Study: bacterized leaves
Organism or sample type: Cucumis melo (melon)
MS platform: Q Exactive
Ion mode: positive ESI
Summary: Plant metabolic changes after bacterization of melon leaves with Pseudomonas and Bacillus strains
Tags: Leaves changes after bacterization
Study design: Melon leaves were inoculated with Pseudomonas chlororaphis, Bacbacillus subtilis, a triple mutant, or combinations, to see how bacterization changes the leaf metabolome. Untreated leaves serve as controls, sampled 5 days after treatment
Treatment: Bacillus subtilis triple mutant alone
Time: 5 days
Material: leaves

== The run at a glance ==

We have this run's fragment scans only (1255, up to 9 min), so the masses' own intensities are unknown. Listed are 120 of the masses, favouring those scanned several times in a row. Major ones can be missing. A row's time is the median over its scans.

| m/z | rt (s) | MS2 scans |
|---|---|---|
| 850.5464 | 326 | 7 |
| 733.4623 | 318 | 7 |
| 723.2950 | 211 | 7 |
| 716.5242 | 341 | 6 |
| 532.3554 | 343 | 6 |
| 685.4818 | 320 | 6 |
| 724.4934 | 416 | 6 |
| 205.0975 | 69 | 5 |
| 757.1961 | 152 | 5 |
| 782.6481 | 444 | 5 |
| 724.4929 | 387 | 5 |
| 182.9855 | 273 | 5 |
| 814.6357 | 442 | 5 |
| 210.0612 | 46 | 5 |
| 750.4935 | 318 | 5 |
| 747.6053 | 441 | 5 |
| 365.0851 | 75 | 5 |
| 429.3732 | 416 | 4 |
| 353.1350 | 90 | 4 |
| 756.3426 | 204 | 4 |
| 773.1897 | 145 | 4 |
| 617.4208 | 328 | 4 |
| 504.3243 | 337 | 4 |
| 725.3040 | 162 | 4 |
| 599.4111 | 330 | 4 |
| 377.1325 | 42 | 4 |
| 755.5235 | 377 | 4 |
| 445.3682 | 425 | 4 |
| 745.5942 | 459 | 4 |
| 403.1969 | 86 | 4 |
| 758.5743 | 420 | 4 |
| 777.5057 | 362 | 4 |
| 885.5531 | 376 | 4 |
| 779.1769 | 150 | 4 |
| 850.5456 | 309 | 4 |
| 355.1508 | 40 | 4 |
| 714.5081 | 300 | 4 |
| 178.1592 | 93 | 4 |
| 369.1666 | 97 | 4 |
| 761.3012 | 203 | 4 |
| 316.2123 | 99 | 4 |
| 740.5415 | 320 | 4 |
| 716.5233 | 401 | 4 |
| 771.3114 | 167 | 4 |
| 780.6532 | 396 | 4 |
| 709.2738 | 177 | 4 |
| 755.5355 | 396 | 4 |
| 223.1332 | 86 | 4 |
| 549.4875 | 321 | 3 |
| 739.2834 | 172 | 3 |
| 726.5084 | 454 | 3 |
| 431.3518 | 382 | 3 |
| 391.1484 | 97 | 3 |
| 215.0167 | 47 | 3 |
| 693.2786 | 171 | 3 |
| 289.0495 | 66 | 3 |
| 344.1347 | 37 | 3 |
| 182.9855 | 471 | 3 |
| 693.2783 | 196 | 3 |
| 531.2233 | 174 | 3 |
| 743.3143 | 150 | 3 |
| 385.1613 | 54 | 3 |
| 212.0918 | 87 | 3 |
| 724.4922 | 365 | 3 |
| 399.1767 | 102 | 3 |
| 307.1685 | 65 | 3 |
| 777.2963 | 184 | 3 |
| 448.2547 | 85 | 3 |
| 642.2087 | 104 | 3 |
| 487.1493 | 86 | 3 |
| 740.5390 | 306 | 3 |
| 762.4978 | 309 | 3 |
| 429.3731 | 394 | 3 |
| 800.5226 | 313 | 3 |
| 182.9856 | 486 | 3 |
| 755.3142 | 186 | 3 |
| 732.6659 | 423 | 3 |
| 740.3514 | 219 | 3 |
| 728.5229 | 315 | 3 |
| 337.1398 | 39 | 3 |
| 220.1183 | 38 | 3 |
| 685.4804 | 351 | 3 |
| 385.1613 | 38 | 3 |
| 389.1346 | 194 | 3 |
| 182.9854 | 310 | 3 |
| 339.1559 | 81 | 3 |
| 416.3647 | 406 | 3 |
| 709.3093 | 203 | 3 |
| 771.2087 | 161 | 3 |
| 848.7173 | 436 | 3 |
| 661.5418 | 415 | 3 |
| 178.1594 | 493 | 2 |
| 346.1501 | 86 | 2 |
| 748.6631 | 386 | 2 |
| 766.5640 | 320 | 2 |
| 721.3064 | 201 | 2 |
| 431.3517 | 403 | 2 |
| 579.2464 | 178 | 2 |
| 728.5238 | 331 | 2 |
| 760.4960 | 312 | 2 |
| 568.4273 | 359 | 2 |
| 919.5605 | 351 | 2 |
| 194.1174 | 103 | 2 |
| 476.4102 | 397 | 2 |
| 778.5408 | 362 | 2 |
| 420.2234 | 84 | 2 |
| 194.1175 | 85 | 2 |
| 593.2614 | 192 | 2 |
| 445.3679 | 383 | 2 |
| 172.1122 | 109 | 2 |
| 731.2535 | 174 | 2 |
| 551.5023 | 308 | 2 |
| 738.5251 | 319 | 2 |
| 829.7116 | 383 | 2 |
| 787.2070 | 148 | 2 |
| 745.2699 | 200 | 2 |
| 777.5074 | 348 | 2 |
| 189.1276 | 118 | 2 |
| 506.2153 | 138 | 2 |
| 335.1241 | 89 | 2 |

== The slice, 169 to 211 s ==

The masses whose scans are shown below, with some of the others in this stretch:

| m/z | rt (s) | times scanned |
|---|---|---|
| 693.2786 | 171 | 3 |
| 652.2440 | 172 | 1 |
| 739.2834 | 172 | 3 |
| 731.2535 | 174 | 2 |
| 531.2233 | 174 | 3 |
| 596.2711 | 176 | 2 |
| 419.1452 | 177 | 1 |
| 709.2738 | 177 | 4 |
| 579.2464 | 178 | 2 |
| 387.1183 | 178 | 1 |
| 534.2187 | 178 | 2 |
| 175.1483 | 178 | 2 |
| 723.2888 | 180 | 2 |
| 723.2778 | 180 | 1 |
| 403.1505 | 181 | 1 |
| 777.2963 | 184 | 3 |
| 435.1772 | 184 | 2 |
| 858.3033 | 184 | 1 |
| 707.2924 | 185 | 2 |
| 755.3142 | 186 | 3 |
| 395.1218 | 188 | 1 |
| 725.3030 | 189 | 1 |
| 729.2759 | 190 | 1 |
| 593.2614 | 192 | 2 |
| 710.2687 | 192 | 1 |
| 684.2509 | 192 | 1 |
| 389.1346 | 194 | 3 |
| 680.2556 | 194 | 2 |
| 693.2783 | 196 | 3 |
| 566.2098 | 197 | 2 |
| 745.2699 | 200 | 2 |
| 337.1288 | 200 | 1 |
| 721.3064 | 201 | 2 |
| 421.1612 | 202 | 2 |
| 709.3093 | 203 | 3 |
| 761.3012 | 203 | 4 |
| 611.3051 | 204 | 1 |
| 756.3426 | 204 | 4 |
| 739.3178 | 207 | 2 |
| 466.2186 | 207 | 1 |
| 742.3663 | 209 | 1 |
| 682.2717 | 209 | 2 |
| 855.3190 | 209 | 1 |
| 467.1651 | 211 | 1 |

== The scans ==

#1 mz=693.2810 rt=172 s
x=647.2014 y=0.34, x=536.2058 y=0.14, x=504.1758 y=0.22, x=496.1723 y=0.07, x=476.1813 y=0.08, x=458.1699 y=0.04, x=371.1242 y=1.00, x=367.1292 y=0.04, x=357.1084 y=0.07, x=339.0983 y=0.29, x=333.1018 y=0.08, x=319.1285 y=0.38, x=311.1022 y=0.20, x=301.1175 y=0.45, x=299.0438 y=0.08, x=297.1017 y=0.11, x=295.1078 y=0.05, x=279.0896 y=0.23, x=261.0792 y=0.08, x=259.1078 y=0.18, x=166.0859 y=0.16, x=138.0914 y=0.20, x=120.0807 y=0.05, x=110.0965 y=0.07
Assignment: Low-mass fragments fit 138.0914 C8H12NO+, 110.0965 C7H12N+.

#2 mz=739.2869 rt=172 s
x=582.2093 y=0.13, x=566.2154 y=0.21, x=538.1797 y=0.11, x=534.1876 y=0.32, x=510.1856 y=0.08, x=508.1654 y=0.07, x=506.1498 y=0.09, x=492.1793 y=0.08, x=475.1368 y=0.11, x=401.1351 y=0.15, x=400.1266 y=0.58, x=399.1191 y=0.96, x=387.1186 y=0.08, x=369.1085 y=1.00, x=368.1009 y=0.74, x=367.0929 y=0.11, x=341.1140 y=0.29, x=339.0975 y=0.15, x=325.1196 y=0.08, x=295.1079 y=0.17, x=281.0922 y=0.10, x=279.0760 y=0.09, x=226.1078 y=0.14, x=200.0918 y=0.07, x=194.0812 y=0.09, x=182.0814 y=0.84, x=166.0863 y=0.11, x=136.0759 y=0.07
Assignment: Tentative formulas, best first: C41H43N2O11+ 0.23. Low-mass fragments fit 136.0759 C8H10NO+.

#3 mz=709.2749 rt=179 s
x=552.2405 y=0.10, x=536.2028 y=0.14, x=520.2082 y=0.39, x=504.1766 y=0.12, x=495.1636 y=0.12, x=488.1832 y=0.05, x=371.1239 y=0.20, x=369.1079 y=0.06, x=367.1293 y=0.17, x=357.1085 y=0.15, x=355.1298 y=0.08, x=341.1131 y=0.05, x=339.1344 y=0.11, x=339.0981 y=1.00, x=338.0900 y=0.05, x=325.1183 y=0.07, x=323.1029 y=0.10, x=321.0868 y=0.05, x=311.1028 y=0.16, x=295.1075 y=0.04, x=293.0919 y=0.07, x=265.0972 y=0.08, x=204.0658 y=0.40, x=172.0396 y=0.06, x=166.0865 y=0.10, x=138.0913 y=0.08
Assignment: Low-mass fragments fit 166.0865 C9H12NO2+, 138.0913 C8H12NO+.

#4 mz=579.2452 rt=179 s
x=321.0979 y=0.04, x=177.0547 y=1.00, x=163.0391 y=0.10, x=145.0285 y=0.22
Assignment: Ion formula probably C29H39O12+.
Peak formulas, by exact mass: 145.0285 = C9H5O2+; 163.0391 = C9H7O3+; 177.0547 = C10H9O3+; 321.0979 = C16H17O7+

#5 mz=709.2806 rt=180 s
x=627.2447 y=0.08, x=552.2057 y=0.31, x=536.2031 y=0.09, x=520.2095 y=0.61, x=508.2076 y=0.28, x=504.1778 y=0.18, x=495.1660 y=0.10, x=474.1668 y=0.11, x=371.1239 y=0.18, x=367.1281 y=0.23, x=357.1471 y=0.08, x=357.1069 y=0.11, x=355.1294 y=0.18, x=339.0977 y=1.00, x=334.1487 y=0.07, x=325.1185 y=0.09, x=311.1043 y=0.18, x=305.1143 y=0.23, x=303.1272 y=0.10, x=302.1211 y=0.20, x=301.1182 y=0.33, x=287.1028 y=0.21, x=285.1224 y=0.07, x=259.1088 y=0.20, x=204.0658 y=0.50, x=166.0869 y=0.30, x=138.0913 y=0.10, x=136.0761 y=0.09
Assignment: Low-mass fragments fit 166.0869 C9H12NO2+, 138.0913 C8H12NO+, 136.0761 C8H10NO+.

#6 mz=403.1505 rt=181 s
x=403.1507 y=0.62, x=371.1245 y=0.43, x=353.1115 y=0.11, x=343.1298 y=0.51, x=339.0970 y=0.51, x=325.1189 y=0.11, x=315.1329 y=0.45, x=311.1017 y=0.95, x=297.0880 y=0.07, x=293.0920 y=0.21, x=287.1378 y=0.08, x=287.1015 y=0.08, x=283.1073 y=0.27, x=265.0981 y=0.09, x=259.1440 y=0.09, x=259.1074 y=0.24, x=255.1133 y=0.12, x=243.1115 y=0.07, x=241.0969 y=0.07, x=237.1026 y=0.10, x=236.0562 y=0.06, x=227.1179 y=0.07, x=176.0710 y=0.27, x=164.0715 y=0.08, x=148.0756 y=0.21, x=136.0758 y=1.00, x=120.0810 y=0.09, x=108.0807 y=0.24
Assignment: Ion C20H23N2O7+, likely [M+H]+ of C20H22N2O7; structure open.
Peak formulas, by exact mass: 108.0807 = C7H10N+; 120.0810 = C8H10N+; 136.0758 = C8H10NO+; 148.0756 = C9H10NO+; 164.0715 = C9H10NO2+; 176.0710 = C10H10NO2+; 227.1179 = C14H15N2O+ (C6H8O6 lost); 236.0562 = C11H10NO5+ (C9H13NO2 lost); 237.1026 = C15H13N2O+ (C5H10O6 lost); 241.0969 = C14H13N2O2+ (C6H10O5 lost); 255.1133 = C15H15N2O2+ (C5H8O5 lost); 259.1074 = C14H15N2O3+ (C6H8O4 lost); 259.1440 = C15H19N2O2+ (C5H4O5 lost); 265.0981 = C16H13N2O2+ (C4H10O5 lost); 283.1073 = C16H15N2O3+ (C4H8O4 lost); 293.0920 = C17H13N2O3+; 297.0880 = C16H13N2O4+ (C4H10O3 lost); 311.1017 = C17H15N2O4+ (C3H8O3 lost); 315.1329 = C17H19N2O4+ (C3H4O3 lost); 325.1189 = C18H17N2O4+ (C2H6O3 lost); 339.0970 = C18H15N2O5+; 343.1298 = C18H19N2O5+ (C2H4O2 lost); 371.1245 = C19H19N2O6+ (CH4O lost); 403.1507 = precursor

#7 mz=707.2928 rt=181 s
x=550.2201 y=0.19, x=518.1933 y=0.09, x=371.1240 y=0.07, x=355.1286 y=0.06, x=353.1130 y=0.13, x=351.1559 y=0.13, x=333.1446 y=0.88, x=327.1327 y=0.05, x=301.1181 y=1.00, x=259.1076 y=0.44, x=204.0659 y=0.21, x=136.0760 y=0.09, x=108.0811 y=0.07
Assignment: Ion formula probably C36H43N4O11+. A better scan would help confirm this.
Peak formulas, by exact mass: 108.0811 = C7H10N+; 136.0760 = C8H10NO+; 204.0659 = C11H10NO3+; 259.1076 = C14H15N2O3+; 301.1181 = C16H17N2O4+; 333.1446 = C17H21N2O5+; 351.1559 = C17H23N2O6+; 353.1130 = C19H17N2O5+; 355.1286 = C19H19N2O5+; 371.1240 = C19H19N2O6+; 518.1933 = C28H28N3O7+ (C8H15NO4 lost)

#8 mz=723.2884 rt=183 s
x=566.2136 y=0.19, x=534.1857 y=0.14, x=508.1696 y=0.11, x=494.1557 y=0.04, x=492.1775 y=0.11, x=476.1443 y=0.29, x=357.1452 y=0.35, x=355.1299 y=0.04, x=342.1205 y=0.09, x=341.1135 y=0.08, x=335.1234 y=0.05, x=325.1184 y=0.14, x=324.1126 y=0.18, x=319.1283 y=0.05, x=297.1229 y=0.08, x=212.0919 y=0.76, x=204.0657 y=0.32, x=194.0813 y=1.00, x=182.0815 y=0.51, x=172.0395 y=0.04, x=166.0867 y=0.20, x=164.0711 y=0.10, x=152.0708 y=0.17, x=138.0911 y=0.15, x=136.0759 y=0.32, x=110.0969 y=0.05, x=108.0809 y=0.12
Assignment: Low-mass fragments fit 166.0867 C9H12NO2+, 152.0708 C8H10NO2+, 138.0911 C8H12NO+, 136.0759 C8H10NO+, 108.0809 C7H10N+.

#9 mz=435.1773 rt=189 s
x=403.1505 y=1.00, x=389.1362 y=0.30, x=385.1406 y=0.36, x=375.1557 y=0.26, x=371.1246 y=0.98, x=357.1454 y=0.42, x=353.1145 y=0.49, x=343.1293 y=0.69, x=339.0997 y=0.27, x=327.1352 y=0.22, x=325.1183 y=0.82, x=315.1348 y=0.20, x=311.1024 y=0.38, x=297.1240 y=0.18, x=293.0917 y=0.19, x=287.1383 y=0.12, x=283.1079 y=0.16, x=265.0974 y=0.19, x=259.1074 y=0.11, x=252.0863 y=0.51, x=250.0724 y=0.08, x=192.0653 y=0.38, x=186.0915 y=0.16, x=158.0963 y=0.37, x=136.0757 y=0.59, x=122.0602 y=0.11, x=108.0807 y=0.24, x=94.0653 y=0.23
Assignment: Ion formula probably C21H27N2O8+.
Peak formulas, by exact mass: 94.0653 = C6H8N+; 108.0807 = C7H10N+; 122.0602 = C7H8NO+; 136.0757 = C8H10NO+; 158.0963 = C11H12N+; 186.0915 = C12H12NO+; 192.0653 = C10H10NO3+; 252.0863 = C12H14NO5+ (C9H13NO3 lost); 259.1074 = C14H15N2O3+ (C7H12O5 lost); 283.1079 = C16H15N2O3+ (C5H12O5 lost); 287.1383 = C16H19N2O3+ (C5H8O5 lost); 297.1240 = C17H17N2O3+ (C4H10O5 lost); 315.1348 = C17H19N2O4+ (C4H8O4 lost); 325.1183 = C18H17N2O4+; 327.1352 = C18H19N2O4+ (C3H8O4 lost); 343.1293 = C18H19N2O5+ (C3H8O3 lost); 353.1145 = C19H17N2O5+; 357.1454 = C19H21N2O5+ (C2H6O3 lost); 371.1246 = C19H19N2O6+; 375.1557 = C19H23N2O6+ (C2H4O2 lost); 385.1406 = C20H21N2O6+; 403.1505 = C20H23N2O7+ (CH4O lost)

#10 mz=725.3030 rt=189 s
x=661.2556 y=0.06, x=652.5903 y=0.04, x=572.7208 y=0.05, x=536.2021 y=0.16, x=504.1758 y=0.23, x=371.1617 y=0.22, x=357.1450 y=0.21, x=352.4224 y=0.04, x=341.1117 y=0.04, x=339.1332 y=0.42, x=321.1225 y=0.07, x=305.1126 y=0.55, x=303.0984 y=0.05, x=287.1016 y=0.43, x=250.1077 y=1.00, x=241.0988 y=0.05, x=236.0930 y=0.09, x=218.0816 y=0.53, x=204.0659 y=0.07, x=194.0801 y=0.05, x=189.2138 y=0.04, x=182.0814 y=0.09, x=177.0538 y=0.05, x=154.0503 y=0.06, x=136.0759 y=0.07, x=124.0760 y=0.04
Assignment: Ion formula probably C36H45N4O12+. Another ion of the same compound would help confirm this.
Peak formulas, by exact mass: 124.0760 = C7H10NO+; 136.0759 = C8H10NO+; 154.0503 = C7H8NO3+; 182.0814 = C9H12NO3+; 204.0659 = C11H10NO3+; 218.0816 = C12H12NO3+; 250.1077 = C13H16NO4+; 303.0984 = C15H15N2O5+; 305.1126 = C15H17N2O5+; 321.1225 = C19H17N2O3+; 339.1332 = C19H19N2O4+; 357.1450 = C19H21N2O5+; 371.1617 = C20H23N2O5+; 504.1758 = C27H26N3O7+; 536.2021 = C28H30N3O8+ (C8H15NO4 lost)

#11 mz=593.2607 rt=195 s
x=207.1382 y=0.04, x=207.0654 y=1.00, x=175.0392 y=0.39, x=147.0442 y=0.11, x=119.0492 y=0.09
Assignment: Ion formula probably C30H41O12+.
Peak formulas, by exact mass: 119.0492 = C8H7O+; 147.0442 = C9H7O2+; 175.0392 = C10H7O3+; 207.0654 = C11H11O4+; 207.1382 = C13H19O2+

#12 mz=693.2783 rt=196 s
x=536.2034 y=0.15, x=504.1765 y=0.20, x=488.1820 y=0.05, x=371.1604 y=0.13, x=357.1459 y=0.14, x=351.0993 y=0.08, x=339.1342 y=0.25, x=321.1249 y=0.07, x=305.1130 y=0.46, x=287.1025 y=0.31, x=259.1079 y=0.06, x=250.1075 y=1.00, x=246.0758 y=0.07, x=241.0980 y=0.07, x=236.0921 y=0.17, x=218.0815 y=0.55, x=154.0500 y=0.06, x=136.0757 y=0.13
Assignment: Low-mass fragments fit 154.0500 C7H8NO3+, 136.0757 C8H10NO+.

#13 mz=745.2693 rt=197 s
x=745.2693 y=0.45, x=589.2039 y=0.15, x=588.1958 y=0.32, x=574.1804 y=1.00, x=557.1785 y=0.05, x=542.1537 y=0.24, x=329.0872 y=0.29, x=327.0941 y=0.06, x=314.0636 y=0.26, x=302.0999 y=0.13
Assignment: Tentative formulas, best first: C36H42N4NaO12+ 0.10.

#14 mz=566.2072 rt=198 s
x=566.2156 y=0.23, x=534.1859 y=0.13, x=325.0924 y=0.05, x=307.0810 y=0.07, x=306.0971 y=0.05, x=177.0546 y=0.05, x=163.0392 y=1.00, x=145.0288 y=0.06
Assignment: No annotation.

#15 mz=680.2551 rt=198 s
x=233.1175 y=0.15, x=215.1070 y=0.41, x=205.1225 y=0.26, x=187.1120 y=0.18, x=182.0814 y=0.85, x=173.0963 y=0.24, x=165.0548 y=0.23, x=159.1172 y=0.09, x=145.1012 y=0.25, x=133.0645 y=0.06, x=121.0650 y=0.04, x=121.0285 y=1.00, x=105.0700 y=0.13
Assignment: Tentative formulas, best first: C32H42NO15+ 0.76. Top candidate: [M+NH4]+ of C32H38O15. Assuming C32H42NO15+: peaks explained: 233.1175 C14H17O3+, 215.1070 C14H15O2+, 205.1225 C13H17O2+, 187.1120 C13H15O+, 182.0814 C9H12NO3+, 173.0963 C12H13O+, 165.0548 C9H9O3+, 159.1172 C12H15+, 145.1012 C11H13+, 133.0645 C9H9O+, 121.0650 C8H9O+, 121.0285 C7H5O2+, 105.0700 C8H9+.

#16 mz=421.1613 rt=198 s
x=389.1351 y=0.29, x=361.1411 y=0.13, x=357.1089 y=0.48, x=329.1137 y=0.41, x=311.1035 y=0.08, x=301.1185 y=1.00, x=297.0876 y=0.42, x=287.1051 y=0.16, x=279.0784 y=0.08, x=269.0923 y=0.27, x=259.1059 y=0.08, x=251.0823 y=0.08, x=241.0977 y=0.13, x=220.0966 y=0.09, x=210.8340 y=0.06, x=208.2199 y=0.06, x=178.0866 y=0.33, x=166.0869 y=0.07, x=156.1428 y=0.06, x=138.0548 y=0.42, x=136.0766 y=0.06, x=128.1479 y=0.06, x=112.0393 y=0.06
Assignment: Likely metal adduct ion.

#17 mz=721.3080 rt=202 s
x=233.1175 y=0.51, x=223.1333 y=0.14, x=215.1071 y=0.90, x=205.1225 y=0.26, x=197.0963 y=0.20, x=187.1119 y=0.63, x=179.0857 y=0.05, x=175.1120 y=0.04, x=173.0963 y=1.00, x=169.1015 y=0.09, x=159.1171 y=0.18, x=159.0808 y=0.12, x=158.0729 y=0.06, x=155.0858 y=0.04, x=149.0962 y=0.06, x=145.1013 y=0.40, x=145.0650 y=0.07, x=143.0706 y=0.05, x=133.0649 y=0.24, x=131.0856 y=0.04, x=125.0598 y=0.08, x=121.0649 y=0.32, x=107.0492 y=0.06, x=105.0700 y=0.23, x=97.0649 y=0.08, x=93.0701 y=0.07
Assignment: Tentative formulas, best first: C36H49O15+ 0.76. Top candidate: [M+H]+ of C36H48O15. Assuming C36H49O15+: assigned product ions: 233.1175 C14H17O3+, 223.1333 C13H19O3+, 215.1071 C14H15O2+, 205.1225 C13H17O2+, 197.0963 C14H13O+, 187.1119 C13H15O+, 179.0857 C14H11+, 175.1120 C12H15O+, 173.0963 C12H13O+, 169.1015 C13H13+, 159.1171 C12H15+, 159.0808 C11H11O+, 155.0858 C12H11+, 149.0962 C10H13O+, 145.1013 C11H13+, 145.0650 C10H9O+, 143.0706 C7H11O3+, 133.0649 C9H9O+, 131.0856 C10H11+, 125.0598 C7H9O2+, 121.0649 C8H9O+, 107.0492 C7H7O+, 105.0700 C8H9+, 97.0649 C6H9O+, 93.0701 C7H9+.

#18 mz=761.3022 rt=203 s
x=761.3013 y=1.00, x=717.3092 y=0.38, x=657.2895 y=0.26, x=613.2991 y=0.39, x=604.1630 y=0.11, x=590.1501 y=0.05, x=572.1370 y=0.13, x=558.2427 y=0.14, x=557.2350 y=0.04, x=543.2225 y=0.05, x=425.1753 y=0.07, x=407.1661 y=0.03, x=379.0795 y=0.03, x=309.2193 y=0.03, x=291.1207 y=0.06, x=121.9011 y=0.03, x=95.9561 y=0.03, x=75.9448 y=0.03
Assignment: Ion C36H50NaO16+, likely [M+Na]+ of C36H50O16; structure open.
Peak formulas, by exact mass: 291.1207 = C14H20NaO5+; 309.2193 = C20H30NaO+; 379.0795 = C19H16NaO7+; 557.2350 = C28H38NaO10+; 558.2427 = C28H39NaO10+•; 717.3092 = C35H50NaO14+ (CO2 lost); 761.3013 = precursor

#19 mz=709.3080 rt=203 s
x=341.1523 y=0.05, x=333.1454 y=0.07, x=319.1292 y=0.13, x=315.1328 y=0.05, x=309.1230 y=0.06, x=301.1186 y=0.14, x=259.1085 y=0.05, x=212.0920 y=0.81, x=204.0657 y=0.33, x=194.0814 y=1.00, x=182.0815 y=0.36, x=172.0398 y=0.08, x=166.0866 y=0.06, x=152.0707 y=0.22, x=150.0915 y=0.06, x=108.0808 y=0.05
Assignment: Tentative formulas, best first: C36H45N4O11+ 0.09. Low-mass fragments fit 166.0866 C9H12NO2+, 152.0707 C8H10NO2+, 150.0915 C9H12NO+.

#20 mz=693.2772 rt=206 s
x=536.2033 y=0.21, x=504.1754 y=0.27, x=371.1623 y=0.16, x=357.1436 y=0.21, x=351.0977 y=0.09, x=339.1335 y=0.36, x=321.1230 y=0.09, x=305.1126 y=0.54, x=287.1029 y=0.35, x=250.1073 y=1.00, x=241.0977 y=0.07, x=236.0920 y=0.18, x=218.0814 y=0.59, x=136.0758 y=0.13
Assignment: Ion formula probably C35H41N4O11+. Another ion of the same compound would help confirm this.
Peak formulas, by exact mass: 136.0758 = C8H10NO+; 218.0814 = C12H12NO3+; 236.0920 = C12H14NO4+; 241.0977 = C14H13N2O2+; 250.1073 = C13H16NO4+; 287.1029 = C15H15N2O4+; 305.1126 = C15H17N2O5+; 321.1230 = C19H17N2O3+; 339.1335 = C19H19N2O4+; 351.0977 = C19H15N2O5+; 357.1436 = C19H21N2O5+; 371.1623 = C23H21N3O2+•; 504.1754 = C27H26N3O7+ (C8H15NO4 lost); 536.2033 = C28H30N3O8+ (C7H11NO3 lost)

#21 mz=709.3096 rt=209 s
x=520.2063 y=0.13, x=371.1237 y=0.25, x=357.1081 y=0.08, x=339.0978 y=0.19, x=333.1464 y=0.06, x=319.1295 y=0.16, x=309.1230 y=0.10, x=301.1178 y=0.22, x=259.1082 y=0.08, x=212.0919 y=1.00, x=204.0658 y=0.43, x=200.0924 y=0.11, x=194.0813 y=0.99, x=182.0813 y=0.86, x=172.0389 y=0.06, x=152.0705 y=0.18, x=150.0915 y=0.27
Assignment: Low-mass fragments fit 152.0705 C8H10NO2+, 150.0915 C9H12NO+.

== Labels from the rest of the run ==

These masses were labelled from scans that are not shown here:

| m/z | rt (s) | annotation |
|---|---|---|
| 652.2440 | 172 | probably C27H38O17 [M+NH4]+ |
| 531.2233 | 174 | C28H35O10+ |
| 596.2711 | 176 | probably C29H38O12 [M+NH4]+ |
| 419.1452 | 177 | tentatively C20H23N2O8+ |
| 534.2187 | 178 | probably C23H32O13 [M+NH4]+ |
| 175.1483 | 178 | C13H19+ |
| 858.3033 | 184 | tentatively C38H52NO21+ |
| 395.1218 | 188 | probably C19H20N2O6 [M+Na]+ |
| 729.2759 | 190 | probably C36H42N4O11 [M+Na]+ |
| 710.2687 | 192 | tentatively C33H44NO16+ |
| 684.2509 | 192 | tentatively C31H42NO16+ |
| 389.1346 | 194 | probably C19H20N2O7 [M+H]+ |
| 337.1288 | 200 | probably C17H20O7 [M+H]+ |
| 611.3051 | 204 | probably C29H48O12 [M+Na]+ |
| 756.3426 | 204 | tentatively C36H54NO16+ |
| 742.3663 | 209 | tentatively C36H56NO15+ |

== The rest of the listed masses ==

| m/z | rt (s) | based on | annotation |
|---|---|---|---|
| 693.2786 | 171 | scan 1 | not assigned |
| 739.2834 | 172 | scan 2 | not assigned |
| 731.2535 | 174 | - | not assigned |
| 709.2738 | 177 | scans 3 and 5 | not assigned |
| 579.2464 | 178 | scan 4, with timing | probably [M+H]+ of the molecule that gives 596.2711 (C29H38O12) |
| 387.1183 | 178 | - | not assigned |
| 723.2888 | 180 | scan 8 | not assigned |
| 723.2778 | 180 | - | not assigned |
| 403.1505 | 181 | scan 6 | probably C20H22N2O7 [M+H]+ |
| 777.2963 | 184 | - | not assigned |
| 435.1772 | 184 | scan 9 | tentatively C21H27N2O8+ |
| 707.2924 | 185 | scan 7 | tentatively C36H43N4O11+ |
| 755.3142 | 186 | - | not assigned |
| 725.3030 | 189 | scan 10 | tentatively C36H45N4O12+ |
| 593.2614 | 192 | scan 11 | tentatively C30H41O12+ |
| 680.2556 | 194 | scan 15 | not assigned |
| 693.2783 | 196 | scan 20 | tentatively C35H41N4O11+ |
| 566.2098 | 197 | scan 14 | not assigned |
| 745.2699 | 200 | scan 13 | not assigned |
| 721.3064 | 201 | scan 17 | not assigned |
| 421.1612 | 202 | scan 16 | probably a metal adduct ion |
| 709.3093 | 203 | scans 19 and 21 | not assigned |
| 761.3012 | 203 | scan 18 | probably C36H50O16 [M+Na]+ |
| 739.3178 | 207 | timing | probably [M+H]+ of the molecule that gives 761.3012 (C36H50O16) |
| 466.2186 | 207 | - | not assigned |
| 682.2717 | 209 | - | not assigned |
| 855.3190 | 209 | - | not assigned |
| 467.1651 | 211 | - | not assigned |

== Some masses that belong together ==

- At 176 s, 2 masses probably come from one molecule, C29H38O12: 596.2711 [M+NH4]+ and 579.2464 [M+H]+.
- At 203 s, 2 masses probably come from one molecule, C36H50O16: 761.3012 [M+Na]+ and 739.3178 [M+H]+.